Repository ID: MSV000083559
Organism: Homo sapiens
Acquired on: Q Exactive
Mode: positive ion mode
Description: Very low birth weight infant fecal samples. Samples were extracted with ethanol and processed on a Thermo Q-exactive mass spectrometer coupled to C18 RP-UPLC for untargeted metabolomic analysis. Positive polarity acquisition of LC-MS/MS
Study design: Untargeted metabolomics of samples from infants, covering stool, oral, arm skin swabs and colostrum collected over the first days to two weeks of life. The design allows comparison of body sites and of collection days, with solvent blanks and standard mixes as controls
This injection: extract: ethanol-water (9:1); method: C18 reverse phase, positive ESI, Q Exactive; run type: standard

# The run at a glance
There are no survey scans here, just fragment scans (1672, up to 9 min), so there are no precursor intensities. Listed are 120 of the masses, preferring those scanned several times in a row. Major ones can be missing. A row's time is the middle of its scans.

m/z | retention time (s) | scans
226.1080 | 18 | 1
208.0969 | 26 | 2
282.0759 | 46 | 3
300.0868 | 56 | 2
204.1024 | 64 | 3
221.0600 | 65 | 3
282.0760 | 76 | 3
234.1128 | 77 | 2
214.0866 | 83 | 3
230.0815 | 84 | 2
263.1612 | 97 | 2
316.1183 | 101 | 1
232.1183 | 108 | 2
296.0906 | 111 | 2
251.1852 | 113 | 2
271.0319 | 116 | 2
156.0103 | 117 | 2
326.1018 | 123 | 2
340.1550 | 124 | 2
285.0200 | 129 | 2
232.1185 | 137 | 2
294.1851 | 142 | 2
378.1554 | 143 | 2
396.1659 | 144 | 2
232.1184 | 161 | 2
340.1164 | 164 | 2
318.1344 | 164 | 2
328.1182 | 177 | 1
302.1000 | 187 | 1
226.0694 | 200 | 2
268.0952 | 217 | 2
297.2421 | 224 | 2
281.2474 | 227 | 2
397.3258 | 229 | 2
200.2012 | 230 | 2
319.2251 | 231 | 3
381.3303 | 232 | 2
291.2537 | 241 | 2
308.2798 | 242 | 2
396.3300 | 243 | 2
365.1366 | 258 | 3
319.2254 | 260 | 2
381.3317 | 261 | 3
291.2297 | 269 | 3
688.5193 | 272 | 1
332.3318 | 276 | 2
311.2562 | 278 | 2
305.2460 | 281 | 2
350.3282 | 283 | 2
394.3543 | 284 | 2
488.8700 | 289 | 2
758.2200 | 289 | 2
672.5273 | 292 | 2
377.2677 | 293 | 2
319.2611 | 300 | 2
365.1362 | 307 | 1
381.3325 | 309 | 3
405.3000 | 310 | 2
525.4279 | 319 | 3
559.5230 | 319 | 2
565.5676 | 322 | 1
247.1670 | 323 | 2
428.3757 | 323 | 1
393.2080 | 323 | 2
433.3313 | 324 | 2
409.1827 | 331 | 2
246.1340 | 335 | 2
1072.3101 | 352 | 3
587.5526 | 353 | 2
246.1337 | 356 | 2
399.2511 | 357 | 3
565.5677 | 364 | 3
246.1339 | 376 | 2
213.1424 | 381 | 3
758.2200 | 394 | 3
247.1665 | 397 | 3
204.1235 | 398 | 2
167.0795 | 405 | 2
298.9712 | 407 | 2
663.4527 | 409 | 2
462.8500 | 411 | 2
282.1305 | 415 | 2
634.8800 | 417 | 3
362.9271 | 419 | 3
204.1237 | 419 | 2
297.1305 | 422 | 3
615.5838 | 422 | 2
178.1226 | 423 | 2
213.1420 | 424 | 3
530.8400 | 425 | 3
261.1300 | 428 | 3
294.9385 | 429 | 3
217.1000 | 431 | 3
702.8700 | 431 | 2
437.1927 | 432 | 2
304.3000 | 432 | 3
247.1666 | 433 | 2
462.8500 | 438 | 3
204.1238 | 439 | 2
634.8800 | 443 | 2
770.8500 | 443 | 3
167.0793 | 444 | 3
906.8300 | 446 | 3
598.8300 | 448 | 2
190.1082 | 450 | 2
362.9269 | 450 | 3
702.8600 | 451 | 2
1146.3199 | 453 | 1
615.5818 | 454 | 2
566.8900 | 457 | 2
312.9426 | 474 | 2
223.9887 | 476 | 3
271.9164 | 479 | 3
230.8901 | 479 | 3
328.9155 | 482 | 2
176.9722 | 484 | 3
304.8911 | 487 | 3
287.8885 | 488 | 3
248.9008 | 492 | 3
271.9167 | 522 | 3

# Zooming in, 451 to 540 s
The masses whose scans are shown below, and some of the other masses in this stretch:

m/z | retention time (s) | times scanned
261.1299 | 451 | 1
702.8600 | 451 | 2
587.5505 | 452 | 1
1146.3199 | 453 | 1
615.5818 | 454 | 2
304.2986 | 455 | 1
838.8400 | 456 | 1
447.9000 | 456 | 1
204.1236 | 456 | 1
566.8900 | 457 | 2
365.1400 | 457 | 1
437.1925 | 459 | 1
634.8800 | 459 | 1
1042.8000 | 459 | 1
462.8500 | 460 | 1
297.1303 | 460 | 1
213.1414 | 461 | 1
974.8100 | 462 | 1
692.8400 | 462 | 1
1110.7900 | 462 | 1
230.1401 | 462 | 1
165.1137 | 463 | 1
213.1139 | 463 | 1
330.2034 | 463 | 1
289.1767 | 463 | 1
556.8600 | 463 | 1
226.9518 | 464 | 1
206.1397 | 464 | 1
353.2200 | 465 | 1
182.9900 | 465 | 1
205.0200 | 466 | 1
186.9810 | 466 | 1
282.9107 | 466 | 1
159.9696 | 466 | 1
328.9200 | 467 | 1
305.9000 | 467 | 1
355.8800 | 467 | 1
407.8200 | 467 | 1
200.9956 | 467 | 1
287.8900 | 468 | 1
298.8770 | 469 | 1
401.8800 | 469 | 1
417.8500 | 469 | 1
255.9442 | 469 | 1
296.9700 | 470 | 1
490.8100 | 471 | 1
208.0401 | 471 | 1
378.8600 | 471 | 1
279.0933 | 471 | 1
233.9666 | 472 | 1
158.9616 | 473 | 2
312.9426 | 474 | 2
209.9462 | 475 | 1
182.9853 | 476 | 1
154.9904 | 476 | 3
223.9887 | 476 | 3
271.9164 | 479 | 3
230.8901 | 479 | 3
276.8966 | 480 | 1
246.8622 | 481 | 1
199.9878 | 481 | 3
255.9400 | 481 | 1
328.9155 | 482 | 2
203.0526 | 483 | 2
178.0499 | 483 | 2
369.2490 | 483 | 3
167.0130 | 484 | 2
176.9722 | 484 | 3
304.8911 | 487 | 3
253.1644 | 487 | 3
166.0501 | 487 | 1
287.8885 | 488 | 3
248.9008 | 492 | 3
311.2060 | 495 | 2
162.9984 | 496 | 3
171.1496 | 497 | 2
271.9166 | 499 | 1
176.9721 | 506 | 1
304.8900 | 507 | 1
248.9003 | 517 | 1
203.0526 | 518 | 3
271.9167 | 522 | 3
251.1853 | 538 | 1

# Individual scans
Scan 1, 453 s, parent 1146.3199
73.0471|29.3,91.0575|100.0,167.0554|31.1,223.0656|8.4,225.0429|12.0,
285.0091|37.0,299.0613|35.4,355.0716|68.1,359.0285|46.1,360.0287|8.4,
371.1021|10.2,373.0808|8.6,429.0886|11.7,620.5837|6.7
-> Likely siloxane background ion. Confidence 0.95.

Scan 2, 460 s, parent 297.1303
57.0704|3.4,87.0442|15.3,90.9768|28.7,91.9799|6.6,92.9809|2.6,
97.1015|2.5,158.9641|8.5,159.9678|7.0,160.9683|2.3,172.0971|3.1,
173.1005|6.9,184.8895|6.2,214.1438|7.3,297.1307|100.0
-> Small ions: 97.1015 C7H13+, 87.0442 C4H7O2+, 57.0704 C4H9+. No confident formula. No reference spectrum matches.

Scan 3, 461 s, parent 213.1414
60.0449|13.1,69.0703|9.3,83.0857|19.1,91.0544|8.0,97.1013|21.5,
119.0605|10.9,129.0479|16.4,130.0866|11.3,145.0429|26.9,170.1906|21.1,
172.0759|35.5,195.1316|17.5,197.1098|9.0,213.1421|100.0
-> Precursor loses H2O to 195.1316. Small ions: 97.1013 C7H13+, 83.0857 C6H11+, 69.0703 C5H9+. No confident formula. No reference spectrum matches.

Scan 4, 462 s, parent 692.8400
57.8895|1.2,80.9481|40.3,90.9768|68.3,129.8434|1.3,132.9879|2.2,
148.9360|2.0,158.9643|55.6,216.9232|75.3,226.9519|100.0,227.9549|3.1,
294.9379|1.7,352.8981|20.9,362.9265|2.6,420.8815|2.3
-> Likely inorganic or metal-containing ion. Confidence 0.80.

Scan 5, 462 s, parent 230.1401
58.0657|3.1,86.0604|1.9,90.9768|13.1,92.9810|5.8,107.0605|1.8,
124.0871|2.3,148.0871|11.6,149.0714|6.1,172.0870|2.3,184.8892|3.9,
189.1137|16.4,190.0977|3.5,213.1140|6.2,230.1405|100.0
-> Composition C12H16N5+; not identified further. Confidence 0.94. Class: Diazines.
Annotated peaks: 58.0657 C3H8N+; 107.0605 C6H7N2+; 124.0871 C6H10N3+; 148.0871 C8H10N3+; 172.0870 C10H10N3+; 189.1137 C10H13N4+; 213.1140 C12H13N4+; 230.1405 C12H16N5+ (precursor)

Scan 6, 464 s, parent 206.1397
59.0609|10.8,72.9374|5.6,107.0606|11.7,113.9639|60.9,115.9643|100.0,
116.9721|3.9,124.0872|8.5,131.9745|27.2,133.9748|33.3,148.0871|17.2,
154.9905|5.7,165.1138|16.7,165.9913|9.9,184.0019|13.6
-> Ion formula probably C10H16N5+. Another ion of the same compound would help confirm this. Much of the strong signal is not assigned to this ion.

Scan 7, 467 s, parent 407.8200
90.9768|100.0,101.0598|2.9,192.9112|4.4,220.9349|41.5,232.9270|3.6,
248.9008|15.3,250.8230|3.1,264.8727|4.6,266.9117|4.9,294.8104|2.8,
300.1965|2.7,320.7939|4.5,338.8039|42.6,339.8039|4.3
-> Likely inorganic or metal-containing ion. Confidence 0.80.

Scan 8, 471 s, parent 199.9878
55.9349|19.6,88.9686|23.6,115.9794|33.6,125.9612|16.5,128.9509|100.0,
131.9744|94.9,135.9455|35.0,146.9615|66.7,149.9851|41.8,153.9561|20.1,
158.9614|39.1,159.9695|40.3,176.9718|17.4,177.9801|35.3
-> Likely inorganic or metal-containing ion. Confidence 0.80.

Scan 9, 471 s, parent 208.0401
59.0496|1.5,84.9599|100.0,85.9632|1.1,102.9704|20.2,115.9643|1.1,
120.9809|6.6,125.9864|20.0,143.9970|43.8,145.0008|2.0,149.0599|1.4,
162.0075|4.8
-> Reads as calcium adduct ion (CaC7H10N3O2+). Confidence 0.80.

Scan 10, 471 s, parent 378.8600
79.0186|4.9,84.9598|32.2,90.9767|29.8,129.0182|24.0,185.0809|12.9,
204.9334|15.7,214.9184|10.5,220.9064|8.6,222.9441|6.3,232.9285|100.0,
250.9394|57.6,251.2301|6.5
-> Likely inorganic or metal-containing ion. Confidence 0.80.

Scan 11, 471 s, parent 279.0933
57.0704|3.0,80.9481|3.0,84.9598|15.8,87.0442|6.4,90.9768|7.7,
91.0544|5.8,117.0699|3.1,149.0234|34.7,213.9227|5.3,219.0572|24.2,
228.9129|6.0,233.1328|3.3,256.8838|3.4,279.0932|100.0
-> Composition C18H16OP+; not identified further. This scan alone may not settle the call.

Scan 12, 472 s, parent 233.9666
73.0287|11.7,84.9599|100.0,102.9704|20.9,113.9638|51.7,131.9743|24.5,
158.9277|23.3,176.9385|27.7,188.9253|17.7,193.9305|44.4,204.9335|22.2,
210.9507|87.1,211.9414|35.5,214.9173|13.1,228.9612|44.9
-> Likely inorganic or metal-containing ion. Confidence 0.80.

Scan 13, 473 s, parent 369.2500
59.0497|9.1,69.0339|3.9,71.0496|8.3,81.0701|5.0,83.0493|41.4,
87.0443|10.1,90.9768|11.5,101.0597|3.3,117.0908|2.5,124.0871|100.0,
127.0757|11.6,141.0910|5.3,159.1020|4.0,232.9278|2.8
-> Small ions: 87.0443 C4H7O2+, 81.0701 C6H9+, 71.0496 C4H7O+, 59.0497 C3H7O+. Ranked ion formulas (unconfirmed): C18H33N4O4+ 0.20. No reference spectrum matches.

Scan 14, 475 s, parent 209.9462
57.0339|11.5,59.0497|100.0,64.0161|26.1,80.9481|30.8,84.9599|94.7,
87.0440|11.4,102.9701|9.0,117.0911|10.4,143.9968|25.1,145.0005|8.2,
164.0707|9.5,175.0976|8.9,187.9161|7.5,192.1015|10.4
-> Likely inorganic or metal-containing ion. This scan alone may not settle the call. Confidence 0.77.

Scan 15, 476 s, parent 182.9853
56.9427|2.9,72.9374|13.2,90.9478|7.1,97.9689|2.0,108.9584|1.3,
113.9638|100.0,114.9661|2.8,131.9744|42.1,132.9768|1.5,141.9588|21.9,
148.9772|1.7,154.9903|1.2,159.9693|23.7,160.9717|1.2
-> Likely inorganic or metal-containing ion. Confidence 0.80.

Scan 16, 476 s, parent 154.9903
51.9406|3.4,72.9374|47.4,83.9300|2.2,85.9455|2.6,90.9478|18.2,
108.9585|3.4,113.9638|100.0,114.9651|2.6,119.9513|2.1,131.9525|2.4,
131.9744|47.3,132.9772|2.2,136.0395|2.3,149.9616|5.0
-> Likely inorganic or metal-containing ion. Confidence 0.80.

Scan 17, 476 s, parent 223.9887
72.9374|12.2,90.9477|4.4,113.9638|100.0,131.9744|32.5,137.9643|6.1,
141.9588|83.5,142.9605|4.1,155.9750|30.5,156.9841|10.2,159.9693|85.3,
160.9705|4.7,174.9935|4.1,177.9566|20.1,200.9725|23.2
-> Likely inorganic or metal-containing ion. Confidence 0.80.

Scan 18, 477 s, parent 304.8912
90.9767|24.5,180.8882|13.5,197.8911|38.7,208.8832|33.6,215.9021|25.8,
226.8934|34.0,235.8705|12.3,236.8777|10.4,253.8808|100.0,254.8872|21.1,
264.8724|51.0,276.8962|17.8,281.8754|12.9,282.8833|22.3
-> Likely inorganic or metal-containing ion. Confidence 0.80.

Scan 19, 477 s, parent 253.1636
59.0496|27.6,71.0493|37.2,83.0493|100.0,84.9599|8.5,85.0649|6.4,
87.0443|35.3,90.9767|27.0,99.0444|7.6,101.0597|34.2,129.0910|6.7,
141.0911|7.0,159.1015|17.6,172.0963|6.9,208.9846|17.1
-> C11H25O6+; most likely C11H24O6 as [M+H]+. No structure assigned. Confidence 0.91.
Structure candidates for C11H24O6 [M+H]+, most likely first: 15% CC(O)COCC(CO)(CO)COCC(C)O (in silico); 85% none of these
Annotated peaks: 59.0496 C3H7O+; 71.0493 C4H7O+; 83.0493 C5H7O+; 85.0649 C5H9O+; 87.0443 C4H7O2+; 99.0444 C5H7O2+; 101.0597 C5H9O2+; 129.0910 C7H13O2+; 141.0911 C8H13O2+; 159.1015 C8H15O3+

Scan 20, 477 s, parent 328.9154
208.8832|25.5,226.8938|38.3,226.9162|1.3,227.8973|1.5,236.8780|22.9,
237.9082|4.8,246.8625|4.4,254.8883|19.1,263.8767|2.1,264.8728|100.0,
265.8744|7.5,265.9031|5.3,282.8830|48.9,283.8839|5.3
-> Likely inorganic or metal-containing ion. Confidence 0.80.

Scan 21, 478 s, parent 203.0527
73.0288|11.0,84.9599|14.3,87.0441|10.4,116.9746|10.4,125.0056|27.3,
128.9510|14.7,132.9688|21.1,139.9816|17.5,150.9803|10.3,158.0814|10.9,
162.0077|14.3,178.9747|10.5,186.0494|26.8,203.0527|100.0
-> [M+H]+ of C12H10OS; a weak lead is Diphenylsulfoxide, [O-][S+](c1ccccc1)c1ccccc1 or something close to it.

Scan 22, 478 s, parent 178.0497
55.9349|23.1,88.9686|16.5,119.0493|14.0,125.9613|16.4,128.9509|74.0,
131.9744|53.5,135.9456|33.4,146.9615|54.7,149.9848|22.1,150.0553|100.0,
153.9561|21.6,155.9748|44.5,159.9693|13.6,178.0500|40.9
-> Composition C9H8NO3+; not identified further. This scan alone may not settle the call. Much of the strong signal is not assigned to this ion.

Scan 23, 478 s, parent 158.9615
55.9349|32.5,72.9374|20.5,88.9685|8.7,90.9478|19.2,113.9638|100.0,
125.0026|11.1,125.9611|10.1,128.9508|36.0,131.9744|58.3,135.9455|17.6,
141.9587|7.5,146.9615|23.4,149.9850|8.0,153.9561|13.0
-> Likely salt cluster ion. Confidence 0.80.

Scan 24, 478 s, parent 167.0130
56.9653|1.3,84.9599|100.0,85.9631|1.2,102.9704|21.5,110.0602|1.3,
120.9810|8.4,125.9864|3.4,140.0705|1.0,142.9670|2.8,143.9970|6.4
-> Reads as calcium adduct ion (CaC5H7N2O2+). Confidence 0.89.

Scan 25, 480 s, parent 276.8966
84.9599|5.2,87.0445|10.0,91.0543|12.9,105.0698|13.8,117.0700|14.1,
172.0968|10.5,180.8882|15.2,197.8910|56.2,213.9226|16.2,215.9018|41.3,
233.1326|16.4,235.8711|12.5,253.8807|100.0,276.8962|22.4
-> Likely inorganic or metal-containing ion. Confidence 0.80.

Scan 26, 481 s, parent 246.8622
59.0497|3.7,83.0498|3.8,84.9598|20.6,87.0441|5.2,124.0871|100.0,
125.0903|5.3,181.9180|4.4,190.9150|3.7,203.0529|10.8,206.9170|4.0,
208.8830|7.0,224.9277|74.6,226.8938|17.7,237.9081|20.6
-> Likely inorganic or metal-containing ion. Confidence 0.80.

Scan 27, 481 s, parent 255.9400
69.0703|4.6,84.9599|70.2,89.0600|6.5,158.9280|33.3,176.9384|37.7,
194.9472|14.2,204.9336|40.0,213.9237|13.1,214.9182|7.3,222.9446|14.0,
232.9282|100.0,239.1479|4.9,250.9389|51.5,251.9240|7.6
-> Likely inorganic or metal-containing ion. Confidence 0.80.

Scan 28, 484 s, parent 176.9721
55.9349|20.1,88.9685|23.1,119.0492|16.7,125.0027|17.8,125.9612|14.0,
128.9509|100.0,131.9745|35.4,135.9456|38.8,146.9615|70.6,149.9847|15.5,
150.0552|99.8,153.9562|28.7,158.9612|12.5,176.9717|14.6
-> Likely inorganic or metal-containing ion. This scan alone may not settle the call. Confidence 0.78.

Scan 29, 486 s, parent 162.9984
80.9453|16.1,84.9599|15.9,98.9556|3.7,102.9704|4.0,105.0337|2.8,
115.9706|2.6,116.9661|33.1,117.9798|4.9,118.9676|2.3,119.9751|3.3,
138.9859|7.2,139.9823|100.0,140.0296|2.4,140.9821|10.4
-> Likely inorganic or metal-containing ion. Confidence 0.80.

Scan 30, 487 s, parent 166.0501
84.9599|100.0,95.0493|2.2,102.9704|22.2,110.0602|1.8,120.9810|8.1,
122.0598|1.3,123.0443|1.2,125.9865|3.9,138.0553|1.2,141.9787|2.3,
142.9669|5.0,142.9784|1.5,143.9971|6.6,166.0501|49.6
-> Reads as calcium adduct ion (CaC2H12N3O3+). Confidence 0.59.

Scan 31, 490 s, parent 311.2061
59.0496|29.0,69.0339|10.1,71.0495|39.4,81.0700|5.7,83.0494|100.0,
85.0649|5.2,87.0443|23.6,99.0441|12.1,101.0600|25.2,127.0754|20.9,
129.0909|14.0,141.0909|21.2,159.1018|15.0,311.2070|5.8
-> Ion formula probably C14H31O7+. Confidence 0.64.
Structure candidates for C14H30O7 [M+H]+, most likely first: 16% CC(O)COCC(CO)(COCC(C)O)COCC(C)O; 84% none of these
Annotated peaks: 59.0496 C3H7O+; 69.0339 C4H5O+; 71.0495 C4H7O+; 81.0700 C6H9+; 83.0494 C5H7O+; 85.0649 C5H9O+; 87.0443 C4H7O2+; 99.0441 C5H7O2+; 101.0600 C5H9O2+; 127.0754 C7H11O2+; 129.0909 C7H13O2+; 141.0909 C8H13O2+; 159.1018 C8H15O3+; 311.2070 C14H31O7+ (precursor)

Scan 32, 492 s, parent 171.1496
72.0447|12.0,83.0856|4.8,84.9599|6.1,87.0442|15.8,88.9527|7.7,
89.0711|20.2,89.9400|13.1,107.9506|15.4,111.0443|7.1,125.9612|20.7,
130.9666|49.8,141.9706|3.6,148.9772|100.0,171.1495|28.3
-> Ion formula probably C9H19N2O+. Much of the strong signal is not assigned to this ion.

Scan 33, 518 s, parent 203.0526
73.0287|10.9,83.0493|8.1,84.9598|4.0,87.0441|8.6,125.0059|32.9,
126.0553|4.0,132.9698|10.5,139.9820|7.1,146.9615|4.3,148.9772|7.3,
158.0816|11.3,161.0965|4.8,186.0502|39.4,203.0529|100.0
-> [M+H]+ of C12H10OS; probably Diphenylsulfoxide, [O-][S+](c1ccccc1)c1ccccc1 or a near isomer. Confidence 0.73.
Structure candidates for C12H10OS [M+H]+, most likely first: 49% Diphenylsulfoxide, [O-][S+](c1ccccc1)c1ccccc1; 51% none of these
Annotated peaks: 83.0493 C5H7O+; 125.0059 C6H5OS+; 186.0502 C12H10S+•; 203.0529 C12H11OS+ (precursor)

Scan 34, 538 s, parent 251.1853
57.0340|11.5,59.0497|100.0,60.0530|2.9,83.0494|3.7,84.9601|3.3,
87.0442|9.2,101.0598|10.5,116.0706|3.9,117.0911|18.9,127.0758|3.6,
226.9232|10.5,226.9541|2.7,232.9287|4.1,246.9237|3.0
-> [M+H]+ of C12H26O5; best candidate, uncertain: Tetrapropylene glycol, CC(O)COC(C)COC(C)COC(C)CO. Confidence 0.59. Class: Organooxygen compounds.
Structure candidates for C12H26O5 [M+H]+, most likely first: 59% Tetrapropylene glycol, CC(O)COC(C)COC(C)COC(C)CO; 5% CC(O)COC(C)COCC(C)OCC(C)O; 36% none of these
Annotated peaks: 57.0340 C3H5O+; 59.0497 C3H7O+; 87.0442 C4H7O2+; 101.0598 C5H9O2+; 117.0911 C6H13O2+

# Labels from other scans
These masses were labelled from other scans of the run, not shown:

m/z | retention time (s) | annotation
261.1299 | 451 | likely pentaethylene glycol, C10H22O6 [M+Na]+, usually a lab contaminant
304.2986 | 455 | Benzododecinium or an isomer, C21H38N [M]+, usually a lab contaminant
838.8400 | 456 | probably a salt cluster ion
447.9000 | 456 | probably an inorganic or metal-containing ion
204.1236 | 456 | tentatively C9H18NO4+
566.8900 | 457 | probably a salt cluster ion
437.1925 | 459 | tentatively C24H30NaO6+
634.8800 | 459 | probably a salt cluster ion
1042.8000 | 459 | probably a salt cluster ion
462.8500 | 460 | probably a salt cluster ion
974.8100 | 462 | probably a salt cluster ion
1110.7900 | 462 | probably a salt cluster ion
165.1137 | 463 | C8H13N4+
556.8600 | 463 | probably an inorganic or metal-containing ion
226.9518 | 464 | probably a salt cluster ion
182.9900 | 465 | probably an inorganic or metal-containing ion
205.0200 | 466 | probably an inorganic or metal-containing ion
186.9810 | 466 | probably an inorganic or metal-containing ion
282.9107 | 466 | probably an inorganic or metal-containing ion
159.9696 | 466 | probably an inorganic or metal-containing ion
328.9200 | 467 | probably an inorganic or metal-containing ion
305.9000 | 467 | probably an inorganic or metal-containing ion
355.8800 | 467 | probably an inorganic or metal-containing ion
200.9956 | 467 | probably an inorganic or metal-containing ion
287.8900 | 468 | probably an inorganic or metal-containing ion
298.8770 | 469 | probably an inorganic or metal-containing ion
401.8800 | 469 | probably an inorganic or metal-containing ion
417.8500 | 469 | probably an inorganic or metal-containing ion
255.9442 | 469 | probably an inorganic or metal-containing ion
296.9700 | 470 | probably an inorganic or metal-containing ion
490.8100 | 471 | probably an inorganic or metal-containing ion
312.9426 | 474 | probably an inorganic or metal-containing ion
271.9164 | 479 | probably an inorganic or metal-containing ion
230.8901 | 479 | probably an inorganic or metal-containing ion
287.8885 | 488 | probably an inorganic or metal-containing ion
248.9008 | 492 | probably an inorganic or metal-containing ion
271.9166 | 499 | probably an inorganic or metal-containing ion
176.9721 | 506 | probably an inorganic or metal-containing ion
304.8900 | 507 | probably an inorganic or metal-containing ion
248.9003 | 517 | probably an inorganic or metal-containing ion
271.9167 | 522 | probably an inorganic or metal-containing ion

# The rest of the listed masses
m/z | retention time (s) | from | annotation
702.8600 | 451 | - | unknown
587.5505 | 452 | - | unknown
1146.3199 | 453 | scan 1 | probably a siloxane background ion
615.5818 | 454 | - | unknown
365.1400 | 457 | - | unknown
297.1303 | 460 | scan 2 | unknown
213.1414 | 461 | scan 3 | unknown
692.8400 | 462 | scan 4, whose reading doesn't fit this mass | unknown
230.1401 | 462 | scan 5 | C12H16N5+
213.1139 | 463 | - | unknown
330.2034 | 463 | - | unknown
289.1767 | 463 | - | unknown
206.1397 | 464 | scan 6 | tentatively C10H16N5+ (the spectrum may be mixed)
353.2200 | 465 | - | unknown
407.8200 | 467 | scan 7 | probably an inorganic or metal-containing ion
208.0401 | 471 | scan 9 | probably a calcium adduct ion
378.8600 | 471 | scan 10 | probably an inorganic or metal-containing ion
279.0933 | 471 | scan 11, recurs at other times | probably C18H16OP+ (perhaps background, or a peak's tail)
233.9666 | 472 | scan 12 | probably an inorganic or metal-containing ion
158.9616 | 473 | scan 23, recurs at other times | probably a salt cluster ion (perhaps background, or a peak's tail)
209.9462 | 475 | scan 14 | probably an inorganic or metal-containing ion
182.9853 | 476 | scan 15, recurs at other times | probably an inorganic or metal-containing ion (perhaps background, or a peak's tail)
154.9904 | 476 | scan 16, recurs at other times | probably an inorganic or metal-containing ion (perhaps background, or a peak's tail)
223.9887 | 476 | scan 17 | probably an inorganic or metal-containing ion
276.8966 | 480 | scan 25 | probably an inorganic or metal-containing ion
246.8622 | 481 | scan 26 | probably an inorganic or metal-containing ion
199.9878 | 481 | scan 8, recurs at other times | probably an inorganic or metal-containing ion (perhaps background, or a peak's tail)
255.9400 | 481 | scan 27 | probably an inorganic or metal-containing ion
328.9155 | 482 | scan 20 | probably an inorganic or metal-containing ion
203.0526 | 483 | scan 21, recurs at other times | tentatively Diphenylsulfoxide or an isomer, C12H10OS [M+H]+, usually a lab contaminant (perhaps background, or a peak's tail)
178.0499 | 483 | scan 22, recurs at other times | probably C9H8NO3+ (the spectrum may be mixed) (perhaps background, or a peak's tail)
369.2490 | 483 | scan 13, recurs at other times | unknown (perhaps background, or a peak's tail)
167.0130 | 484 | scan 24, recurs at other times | probably a calcium adduct ion (perhaps background, or a peak's tail)
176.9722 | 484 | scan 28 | probably an inorganic or metal-containing ion
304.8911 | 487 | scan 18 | probably an inorganic or metal-containing ion
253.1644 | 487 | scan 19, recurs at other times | probably C11H24O6 [M+H]+ (perhaps background, or a peak's tail)
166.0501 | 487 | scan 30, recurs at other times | probably a calcium adduct ion (perhaps background, or a peak's tail)
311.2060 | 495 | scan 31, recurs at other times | tentatively C14H31O7+ (perhaps background, or a peak's tail)
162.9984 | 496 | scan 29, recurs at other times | probably an inorganic or metal-containing ion (perhaps background, or a peak's tail)
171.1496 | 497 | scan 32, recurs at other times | tentatively C9H19N2O+ (the spectrum may be mixed) (perhaps background, or a peak's tail)
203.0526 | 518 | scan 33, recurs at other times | likely Diphenylsulfoxide or an isomer, C12H10OS [M+H]+, usually a lab contaminant (perhaps background, or a peak's tail)
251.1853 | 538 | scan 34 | tentatively Tetrapropylene glycol, C12H26O5 [M+H]+, usually a lab contaminant